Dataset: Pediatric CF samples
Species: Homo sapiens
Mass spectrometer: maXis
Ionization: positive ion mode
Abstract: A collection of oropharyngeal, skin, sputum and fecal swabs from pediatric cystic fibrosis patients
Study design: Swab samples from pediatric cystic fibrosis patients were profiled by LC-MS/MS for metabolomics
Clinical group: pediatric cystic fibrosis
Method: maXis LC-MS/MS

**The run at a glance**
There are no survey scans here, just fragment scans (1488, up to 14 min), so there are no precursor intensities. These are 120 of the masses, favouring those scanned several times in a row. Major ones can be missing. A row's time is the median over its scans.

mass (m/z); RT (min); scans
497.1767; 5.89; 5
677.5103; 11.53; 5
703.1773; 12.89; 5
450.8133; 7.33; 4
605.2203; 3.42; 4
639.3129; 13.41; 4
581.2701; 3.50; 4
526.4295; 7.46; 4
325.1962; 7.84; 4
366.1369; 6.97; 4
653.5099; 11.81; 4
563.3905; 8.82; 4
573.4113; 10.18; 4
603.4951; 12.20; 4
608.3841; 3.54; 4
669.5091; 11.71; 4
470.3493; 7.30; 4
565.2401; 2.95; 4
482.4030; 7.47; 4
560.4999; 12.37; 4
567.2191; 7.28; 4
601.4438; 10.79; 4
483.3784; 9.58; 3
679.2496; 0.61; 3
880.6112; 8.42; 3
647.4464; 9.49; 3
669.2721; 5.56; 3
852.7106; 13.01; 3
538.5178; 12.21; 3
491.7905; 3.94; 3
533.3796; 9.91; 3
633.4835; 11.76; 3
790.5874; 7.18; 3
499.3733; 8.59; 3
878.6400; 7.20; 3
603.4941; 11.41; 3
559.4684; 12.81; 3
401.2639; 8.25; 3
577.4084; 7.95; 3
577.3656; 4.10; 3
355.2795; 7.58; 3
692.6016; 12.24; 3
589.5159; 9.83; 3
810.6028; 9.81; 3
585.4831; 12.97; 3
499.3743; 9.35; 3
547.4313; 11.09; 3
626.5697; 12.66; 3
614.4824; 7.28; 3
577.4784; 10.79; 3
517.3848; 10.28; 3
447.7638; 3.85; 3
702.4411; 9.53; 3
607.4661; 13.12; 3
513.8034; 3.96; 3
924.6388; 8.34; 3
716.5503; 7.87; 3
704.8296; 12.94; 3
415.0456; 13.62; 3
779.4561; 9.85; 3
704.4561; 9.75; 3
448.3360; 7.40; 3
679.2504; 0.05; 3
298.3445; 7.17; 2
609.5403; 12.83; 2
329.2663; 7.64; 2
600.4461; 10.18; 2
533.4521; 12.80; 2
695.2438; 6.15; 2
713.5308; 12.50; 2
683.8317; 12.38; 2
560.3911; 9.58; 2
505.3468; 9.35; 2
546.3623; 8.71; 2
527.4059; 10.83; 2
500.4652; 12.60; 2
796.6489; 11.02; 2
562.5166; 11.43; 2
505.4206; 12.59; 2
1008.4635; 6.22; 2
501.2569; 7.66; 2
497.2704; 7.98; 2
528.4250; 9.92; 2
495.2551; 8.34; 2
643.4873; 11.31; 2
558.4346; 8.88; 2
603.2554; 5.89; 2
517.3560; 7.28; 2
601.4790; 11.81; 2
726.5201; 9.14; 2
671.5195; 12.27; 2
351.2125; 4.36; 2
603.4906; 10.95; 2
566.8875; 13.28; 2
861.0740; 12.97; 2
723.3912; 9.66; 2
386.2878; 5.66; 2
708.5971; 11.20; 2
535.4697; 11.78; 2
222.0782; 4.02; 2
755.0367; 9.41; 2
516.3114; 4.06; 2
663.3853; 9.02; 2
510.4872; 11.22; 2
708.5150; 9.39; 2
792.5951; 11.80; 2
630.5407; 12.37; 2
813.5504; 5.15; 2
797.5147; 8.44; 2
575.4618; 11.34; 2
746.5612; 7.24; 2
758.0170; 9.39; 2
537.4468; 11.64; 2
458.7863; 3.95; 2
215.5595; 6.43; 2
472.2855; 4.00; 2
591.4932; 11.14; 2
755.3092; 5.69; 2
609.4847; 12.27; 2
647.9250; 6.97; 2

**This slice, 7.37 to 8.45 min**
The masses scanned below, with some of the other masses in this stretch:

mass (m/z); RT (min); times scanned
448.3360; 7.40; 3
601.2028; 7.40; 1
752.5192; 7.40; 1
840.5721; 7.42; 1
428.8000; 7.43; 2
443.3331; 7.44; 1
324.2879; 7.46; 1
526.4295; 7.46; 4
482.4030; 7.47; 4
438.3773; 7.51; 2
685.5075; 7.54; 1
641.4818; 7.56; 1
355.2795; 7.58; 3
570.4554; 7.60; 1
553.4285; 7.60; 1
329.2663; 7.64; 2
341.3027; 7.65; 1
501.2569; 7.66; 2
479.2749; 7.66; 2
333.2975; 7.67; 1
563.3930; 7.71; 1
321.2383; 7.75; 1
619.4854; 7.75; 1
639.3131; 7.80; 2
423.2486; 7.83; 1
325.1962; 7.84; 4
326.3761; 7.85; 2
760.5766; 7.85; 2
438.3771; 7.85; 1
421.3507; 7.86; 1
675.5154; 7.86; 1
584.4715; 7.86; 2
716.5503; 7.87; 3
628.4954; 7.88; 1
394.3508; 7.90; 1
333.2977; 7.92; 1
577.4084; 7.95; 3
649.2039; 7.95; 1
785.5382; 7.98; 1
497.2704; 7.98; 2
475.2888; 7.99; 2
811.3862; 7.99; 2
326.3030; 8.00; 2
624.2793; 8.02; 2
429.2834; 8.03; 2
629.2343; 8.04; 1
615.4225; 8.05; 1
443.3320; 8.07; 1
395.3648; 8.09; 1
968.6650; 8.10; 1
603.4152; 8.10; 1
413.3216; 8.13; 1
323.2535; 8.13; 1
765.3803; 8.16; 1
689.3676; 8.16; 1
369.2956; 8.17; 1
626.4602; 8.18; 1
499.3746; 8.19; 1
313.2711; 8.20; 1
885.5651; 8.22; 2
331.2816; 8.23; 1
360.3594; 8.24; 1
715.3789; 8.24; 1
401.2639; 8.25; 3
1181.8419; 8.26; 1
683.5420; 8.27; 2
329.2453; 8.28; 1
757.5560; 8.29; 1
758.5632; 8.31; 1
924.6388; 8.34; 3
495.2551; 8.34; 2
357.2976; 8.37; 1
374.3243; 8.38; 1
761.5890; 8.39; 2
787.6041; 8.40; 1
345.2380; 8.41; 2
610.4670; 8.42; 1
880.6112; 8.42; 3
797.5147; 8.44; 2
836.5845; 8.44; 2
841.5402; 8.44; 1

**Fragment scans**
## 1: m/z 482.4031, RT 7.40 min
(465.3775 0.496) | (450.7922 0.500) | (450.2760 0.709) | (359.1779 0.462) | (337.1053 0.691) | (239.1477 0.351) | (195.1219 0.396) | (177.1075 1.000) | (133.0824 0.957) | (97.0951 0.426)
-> Ion formula C25H56NO7+; adduct and structure open. A better scan would help confirm this. Much of the strong signal is not assigned to this ion.

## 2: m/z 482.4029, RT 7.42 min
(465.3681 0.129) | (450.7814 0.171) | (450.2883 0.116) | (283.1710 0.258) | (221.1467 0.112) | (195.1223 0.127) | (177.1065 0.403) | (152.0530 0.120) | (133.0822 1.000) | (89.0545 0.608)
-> Ion formula C25H56NO7+; adduct and structure open. A better scan would help confirm this. Much of the strong signal is not assigned to this ion.

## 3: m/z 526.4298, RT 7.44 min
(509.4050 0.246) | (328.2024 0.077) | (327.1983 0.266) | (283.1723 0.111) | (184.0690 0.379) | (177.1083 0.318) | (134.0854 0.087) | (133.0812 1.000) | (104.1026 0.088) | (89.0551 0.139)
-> Ion formula C27H60NO8+; adduct and structure open. A better scan would help confirm this. Much of the strong signal is not assigned to this ion.

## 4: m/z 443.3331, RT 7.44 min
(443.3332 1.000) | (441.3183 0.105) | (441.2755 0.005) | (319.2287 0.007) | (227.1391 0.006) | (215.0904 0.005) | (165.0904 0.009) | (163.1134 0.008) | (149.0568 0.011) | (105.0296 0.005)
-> Unknown.

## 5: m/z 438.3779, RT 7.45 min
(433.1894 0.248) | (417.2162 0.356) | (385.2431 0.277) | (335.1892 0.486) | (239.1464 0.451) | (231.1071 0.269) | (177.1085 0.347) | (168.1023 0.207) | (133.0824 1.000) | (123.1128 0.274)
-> Ion formula probably C23H52NO6+. A better scan would help confirm this. Much of the strong signal is not assigned to this ion.

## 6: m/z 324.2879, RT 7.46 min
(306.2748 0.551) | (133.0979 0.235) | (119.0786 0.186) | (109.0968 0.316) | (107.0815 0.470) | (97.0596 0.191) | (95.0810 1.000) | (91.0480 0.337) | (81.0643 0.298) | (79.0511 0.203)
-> Ion formula C20H38NO2+; adduct and structure open. Much of the strong signal is not assigned to this ion.

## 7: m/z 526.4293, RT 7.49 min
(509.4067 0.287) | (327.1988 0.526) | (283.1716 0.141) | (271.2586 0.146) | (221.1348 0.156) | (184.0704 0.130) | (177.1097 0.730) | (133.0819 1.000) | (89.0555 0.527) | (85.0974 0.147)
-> Ion formula probably C27H60NO8+. A better scan would help confirm this. Much of the strong signal is not assigned to this ion.

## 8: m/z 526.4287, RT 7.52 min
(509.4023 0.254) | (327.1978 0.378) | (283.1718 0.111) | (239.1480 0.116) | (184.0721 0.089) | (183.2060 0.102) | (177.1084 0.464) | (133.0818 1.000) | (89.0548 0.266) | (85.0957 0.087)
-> Ion formula C27H60NO8+; adduct and structure open. A better scan would help confirm this. Much of the strong signal is not assigned to this ion.

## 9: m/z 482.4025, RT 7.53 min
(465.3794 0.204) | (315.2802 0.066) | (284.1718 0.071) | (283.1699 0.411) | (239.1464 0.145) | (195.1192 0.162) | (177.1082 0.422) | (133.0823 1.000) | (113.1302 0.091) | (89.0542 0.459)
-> Ion formula C25H56NO7+; adduct and structure open. A better scan would help confirm this. Much of the strong signal is not assigned to this ion.

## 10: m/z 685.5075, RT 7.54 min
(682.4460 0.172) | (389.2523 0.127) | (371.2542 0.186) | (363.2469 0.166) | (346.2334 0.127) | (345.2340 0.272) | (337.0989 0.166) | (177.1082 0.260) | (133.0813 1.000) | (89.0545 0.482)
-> Ion formula probably C35H73O12+. A better scan would help confirm this. Much of the strong signal is not assigned to this ion.

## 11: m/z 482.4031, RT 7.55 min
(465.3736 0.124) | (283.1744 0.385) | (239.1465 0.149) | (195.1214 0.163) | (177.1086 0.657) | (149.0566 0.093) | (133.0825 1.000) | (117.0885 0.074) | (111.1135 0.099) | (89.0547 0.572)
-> Ion formula C25H56NO7+; adduct and structure open. A better scan would help confirm this. Much of the strong signal is not assigned to this ion.

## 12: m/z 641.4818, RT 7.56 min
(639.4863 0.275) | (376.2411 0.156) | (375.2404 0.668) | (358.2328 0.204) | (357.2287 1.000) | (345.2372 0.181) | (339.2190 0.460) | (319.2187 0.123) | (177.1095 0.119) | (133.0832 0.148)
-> Ion formula probably C33H69O11+. A better scan would help confirm this. Much of the strong signal is not assigned to this ion.

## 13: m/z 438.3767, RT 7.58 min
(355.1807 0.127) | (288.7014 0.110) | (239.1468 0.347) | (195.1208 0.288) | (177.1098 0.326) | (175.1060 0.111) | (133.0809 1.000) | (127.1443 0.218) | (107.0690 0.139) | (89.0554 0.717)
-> Ion formula probably C23H52NO6+. Much of the strong signal is not assigned to this ion.

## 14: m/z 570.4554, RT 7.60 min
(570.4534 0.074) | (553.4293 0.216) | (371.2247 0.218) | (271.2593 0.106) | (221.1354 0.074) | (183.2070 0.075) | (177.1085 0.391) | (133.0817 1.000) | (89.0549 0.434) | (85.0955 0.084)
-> Ion formula C29H64NO9+; adduct and structure open. A better scan would help confirm this. Much of the strong signal is not assigned to this ion.

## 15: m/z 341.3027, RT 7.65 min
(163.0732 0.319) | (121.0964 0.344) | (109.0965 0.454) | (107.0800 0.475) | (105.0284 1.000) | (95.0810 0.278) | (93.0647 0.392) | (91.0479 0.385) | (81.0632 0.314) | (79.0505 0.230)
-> Fragments with one fitting formula: 121.0964 C4H13N2O2+.

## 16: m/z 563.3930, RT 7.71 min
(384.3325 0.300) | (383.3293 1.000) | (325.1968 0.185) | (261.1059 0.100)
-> Ion C33H55O7+, likely [M+H]+ of C33H54O7; structure open. Class: Steroids and steroid derivatives.
Peak formulas, by exact mass:
- m/z 383.3293 C27H43O+

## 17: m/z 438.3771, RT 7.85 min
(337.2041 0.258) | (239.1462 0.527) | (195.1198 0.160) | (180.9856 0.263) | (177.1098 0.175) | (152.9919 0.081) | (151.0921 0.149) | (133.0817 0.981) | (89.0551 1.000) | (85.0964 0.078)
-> Ion formula probably C23H52NO6+. Much of the strong signal is not assigned to this ion.

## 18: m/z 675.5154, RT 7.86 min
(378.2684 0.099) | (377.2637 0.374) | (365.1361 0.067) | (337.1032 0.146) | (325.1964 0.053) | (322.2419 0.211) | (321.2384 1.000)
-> Ion formula probably C39H72NaO7+.
Peak formulas, by exact mass:
- m/z 377.2637 C21H38NaO4+
- m/z 325.1964 C16H30NaO5+
- m/z 321.2384 C18H34NaO3+

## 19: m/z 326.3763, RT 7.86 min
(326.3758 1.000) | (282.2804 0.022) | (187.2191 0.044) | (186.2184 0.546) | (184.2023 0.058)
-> Ion formula probably C22H48N+. A better scan would help confirm this.

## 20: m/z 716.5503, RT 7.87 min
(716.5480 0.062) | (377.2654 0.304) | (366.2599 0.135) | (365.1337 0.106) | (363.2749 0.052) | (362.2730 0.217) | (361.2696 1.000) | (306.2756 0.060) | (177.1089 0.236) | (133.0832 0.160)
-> Ion formula probably C36H78NO12+. A better scan would help confirm this. Much of the strong signal is not assigned to this ion.

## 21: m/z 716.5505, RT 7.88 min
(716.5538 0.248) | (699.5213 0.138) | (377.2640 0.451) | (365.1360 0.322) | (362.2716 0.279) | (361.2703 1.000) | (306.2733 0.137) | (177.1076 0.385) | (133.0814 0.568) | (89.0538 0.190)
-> Ion formula probably C36H78NO12+. A better scan would help confirm this.

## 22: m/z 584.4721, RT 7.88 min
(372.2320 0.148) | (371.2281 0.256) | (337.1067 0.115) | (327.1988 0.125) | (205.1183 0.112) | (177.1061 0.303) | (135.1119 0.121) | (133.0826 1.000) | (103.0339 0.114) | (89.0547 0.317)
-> Ion C30H66NO9+, likely [M+NH4]+ of C30H62O9; structure open. Much of the strong signal is not assigned to this ion.

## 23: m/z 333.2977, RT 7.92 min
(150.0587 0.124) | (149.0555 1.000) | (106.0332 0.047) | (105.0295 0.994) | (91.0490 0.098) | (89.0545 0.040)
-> Ion formula probably C19H41O4+. A better scan would help confirm this. Much of the strong signal is not assigned to this ion.

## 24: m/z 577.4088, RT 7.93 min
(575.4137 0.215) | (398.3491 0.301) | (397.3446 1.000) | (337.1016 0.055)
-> Ion formula probably C34H57O7+. A better scan would help confirm this.
Ranked candidates for C34H56O7 [M+H]+:
- CC(C)C(C)CCC(C)C1CCC2C3CC=C4CC(OC5OC(CO)C(O)C(O)C5O)CCC4(C)C3C(=O)CC12C: 0.11
- CC1CCC2(CC3CC4C5CCC6CC(OC7OC(CO)C(O)C(O)C7O)CCC6(C)C5CCC4(C)C3C2C)OC1: 0.07
- something else: 0.82
Peak formulas, by exact mass:
- m/z 397.3446 C28H45O+

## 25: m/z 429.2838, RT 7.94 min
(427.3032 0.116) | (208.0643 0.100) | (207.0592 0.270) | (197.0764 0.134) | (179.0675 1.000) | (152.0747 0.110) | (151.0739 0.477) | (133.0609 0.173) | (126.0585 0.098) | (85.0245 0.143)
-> Ion formula probably C23H41O7+. A better scan would help confirm this. Much of the strong signal is not assigned to this ion.

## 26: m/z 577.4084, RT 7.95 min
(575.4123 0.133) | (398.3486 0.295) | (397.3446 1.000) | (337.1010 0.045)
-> Ion formula probably C34H57O7+. A better scan would help confirm this.
Ranked candidates for C34H56O7 [M+H]+:
- CC(C)C(C)CCC(C)C1CCC2C3CC=C4CC(OC5OC(CO)C(O)C(O)C5O)CCC4(C)C3C(=O)CC12C: 0.11
- CC1CCC2(CC3CC4C5CCC6CC(OC7OC(CO)C(O)C(O)C7O)CCC6(C)C5CCC4(C)C3C2C)OC1: 0.07
- something else: 0.82
Peak formulas, by exact mass:
- m/z 397.3446 C28H45O+

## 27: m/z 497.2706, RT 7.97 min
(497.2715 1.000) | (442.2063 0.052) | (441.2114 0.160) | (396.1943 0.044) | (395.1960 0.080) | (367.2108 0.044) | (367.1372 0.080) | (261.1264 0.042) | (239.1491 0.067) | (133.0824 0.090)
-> Ion formula C24H42NaO9+; adduct and structure open. Another ion of the same compound would help confirm this.

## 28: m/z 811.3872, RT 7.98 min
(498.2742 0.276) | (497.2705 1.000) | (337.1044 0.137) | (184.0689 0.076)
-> Ion C42H60NaO14+, likely [M+Na]+ of C42H60O14; structure open.

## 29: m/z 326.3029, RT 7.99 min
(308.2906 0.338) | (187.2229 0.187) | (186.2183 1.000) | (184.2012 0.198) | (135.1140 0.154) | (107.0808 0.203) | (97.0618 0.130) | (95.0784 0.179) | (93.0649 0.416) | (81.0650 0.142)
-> Ion formula probably C20H40NO2+. A better scan would help confirm this.

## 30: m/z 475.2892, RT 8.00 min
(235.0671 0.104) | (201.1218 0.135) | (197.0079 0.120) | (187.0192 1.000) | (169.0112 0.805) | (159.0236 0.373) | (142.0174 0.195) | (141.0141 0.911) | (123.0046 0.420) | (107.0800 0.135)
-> No annotation.

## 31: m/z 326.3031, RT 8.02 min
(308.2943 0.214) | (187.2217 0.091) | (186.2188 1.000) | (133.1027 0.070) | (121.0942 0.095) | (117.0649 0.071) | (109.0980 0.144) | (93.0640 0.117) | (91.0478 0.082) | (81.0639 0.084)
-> Ion formula probably C20H40NO2+.

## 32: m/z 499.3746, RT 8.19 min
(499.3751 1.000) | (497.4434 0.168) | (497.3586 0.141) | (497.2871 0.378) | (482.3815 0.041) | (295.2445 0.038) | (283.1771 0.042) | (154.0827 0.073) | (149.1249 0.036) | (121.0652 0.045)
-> Ion formula probably C30H52NaO4+. A better scan would help confirm this.

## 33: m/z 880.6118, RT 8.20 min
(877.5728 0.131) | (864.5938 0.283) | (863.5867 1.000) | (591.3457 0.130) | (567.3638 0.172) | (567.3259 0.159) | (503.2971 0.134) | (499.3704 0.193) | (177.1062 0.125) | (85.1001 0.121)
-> Mass differences fit NH3 to 863.5867. Fragments with one fitting formula: 85.1001 C6H13+.

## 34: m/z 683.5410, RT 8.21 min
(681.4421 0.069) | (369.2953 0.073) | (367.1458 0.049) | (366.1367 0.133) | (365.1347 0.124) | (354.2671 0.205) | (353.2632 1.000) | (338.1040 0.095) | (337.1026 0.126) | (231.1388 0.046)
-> Ion formula C38H76NaO8+; adduct and structure open.

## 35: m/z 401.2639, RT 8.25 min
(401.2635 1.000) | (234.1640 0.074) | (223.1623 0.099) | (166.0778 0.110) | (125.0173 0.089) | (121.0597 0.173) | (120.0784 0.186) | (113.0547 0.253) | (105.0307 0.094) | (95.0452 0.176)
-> No confident match or formula.

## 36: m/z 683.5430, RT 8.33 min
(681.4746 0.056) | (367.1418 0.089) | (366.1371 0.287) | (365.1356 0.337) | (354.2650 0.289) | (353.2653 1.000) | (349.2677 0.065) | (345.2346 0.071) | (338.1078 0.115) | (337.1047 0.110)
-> Ion formula probably C38H76NaO8+. A better scan would help confirm this.

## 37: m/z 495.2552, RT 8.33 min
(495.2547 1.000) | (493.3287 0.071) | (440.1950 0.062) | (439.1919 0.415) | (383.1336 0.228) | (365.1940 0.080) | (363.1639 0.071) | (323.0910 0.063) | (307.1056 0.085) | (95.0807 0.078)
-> Ion formula probably C24H40NaO9+. Another ion of the same compound would help confirm this.

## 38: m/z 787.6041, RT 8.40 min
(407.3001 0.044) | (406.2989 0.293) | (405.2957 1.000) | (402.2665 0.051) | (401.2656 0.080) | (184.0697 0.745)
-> Ion formula probably C44H85NO8P+. The selected precursor is its M+1 isotope peak.

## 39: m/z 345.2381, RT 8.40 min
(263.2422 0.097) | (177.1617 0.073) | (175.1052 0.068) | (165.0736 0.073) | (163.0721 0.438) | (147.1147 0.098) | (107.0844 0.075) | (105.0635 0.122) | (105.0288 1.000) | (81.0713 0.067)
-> Fragments with one fitting formula: 107.0844 C8H11+.

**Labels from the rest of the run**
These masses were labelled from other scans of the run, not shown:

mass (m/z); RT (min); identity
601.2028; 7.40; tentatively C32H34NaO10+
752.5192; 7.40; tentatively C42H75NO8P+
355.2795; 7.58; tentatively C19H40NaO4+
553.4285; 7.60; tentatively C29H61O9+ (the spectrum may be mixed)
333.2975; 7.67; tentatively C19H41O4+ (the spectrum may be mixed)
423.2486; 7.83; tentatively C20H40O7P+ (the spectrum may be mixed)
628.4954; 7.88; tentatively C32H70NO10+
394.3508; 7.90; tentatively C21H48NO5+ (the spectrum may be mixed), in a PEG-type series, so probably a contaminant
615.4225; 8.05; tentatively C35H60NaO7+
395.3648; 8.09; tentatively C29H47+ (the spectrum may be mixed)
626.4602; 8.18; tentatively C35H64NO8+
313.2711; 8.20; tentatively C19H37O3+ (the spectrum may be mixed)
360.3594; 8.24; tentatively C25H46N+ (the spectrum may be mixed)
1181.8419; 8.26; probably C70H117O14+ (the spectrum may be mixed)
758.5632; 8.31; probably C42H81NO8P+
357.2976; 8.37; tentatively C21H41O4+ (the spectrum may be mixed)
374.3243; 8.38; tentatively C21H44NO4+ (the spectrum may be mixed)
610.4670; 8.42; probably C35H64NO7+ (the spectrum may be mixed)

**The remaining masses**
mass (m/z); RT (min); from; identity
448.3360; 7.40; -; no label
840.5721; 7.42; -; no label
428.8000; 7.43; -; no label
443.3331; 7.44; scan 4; no label
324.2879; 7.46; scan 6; probably C20H38NO2+ (the spectrum may be mixed)
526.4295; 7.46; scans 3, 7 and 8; probably C27H60NO8+ (the spectrum may be mixed), in a PEG-type series, so probably a contaminant
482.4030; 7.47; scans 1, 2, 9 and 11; probably C25H56NO7+ (the spectrum may be mixed), in a PEG-type series, so probably a contaminant
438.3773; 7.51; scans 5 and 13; tentatively C23H52NO6+ (the spectrum may be mixed), in a PEG-type series, so probably a contaminant
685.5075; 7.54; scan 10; tentatively C35H73O12+ (the spectrum may be mixed)
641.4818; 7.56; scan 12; tentatively C33H69O11+ (the spectrum may be mixed)
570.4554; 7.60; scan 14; probably C29H64NO9+ (the spectrum may be mixed), in a PEG-type series, so probably a contaminant
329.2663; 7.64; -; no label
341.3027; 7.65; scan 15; no label
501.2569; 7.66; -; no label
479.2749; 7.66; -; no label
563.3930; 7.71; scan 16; probably C33H54O7 [M+H]+
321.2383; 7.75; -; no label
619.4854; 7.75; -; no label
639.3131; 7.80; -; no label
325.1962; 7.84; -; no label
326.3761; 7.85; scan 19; tentatively C22H48N+
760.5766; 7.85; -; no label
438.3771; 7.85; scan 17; tentatively C23H52NO6+ (the spectrum may be mixed), in a PEG-type series, so probably a contaminant
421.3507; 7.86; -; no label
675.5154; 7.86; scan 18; tentatively C39H72NaO7+
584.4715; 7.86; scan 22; probably C30H62O9 [M+NH4]+ (the spectrum may be mixed)
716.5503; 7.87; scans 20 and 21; tentatively C36H78NO12+ (the spectrum may be mixed)
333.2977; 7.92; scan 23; tentatively C19H41O4+ (the spectrum may be mixed)
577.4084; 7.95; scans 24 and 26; tentatively C34H57O7+
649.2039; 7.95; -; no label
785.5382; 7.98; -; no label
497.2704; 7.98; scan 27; probably C24H42NaO9+
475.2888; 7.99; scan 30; no label
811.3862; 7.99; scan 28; probably C42H60O14 [M+Na]+
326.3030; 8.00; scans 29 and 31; tentatively C20H40NO2+
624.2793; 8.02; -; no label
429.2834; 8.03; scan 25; tentatively C23H41O7+ (the spectrum may be mixed)
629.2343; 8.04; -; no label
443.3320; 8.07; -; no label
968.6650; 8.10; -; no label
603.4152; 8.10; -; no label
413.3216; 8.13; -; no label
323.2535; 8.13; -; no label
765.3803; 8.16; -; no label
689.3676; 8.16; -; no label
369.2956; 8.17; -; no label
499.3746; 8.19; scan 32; tentatively C30H52NaO4+
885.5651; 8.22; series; probably a PEG-type polymer or detergent, in a series 44.026 Da apart in neutral mass
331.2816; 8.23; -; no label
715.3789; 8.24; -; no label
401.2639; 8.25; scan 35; no label
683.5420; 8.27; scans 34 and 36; probably C38H76NaO8+
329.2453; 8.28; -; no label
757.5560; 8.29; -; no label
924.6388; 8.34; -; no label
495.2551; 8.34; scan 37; tentatively C24H40NaO9+
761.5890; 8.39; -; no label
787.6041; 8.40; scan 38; perhaps an isotope peak of C44H85NO8P+
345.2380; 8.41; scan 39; no label
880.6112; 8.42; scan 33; no label
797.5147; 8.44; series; probably a PEG-type polymer or detergent, in a series 44.026 Da apart in neutral mass
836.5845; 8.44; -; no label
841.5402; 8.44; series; probably a PEG-type polymer or detergent, in a series 44.026 Da apart in neutral mass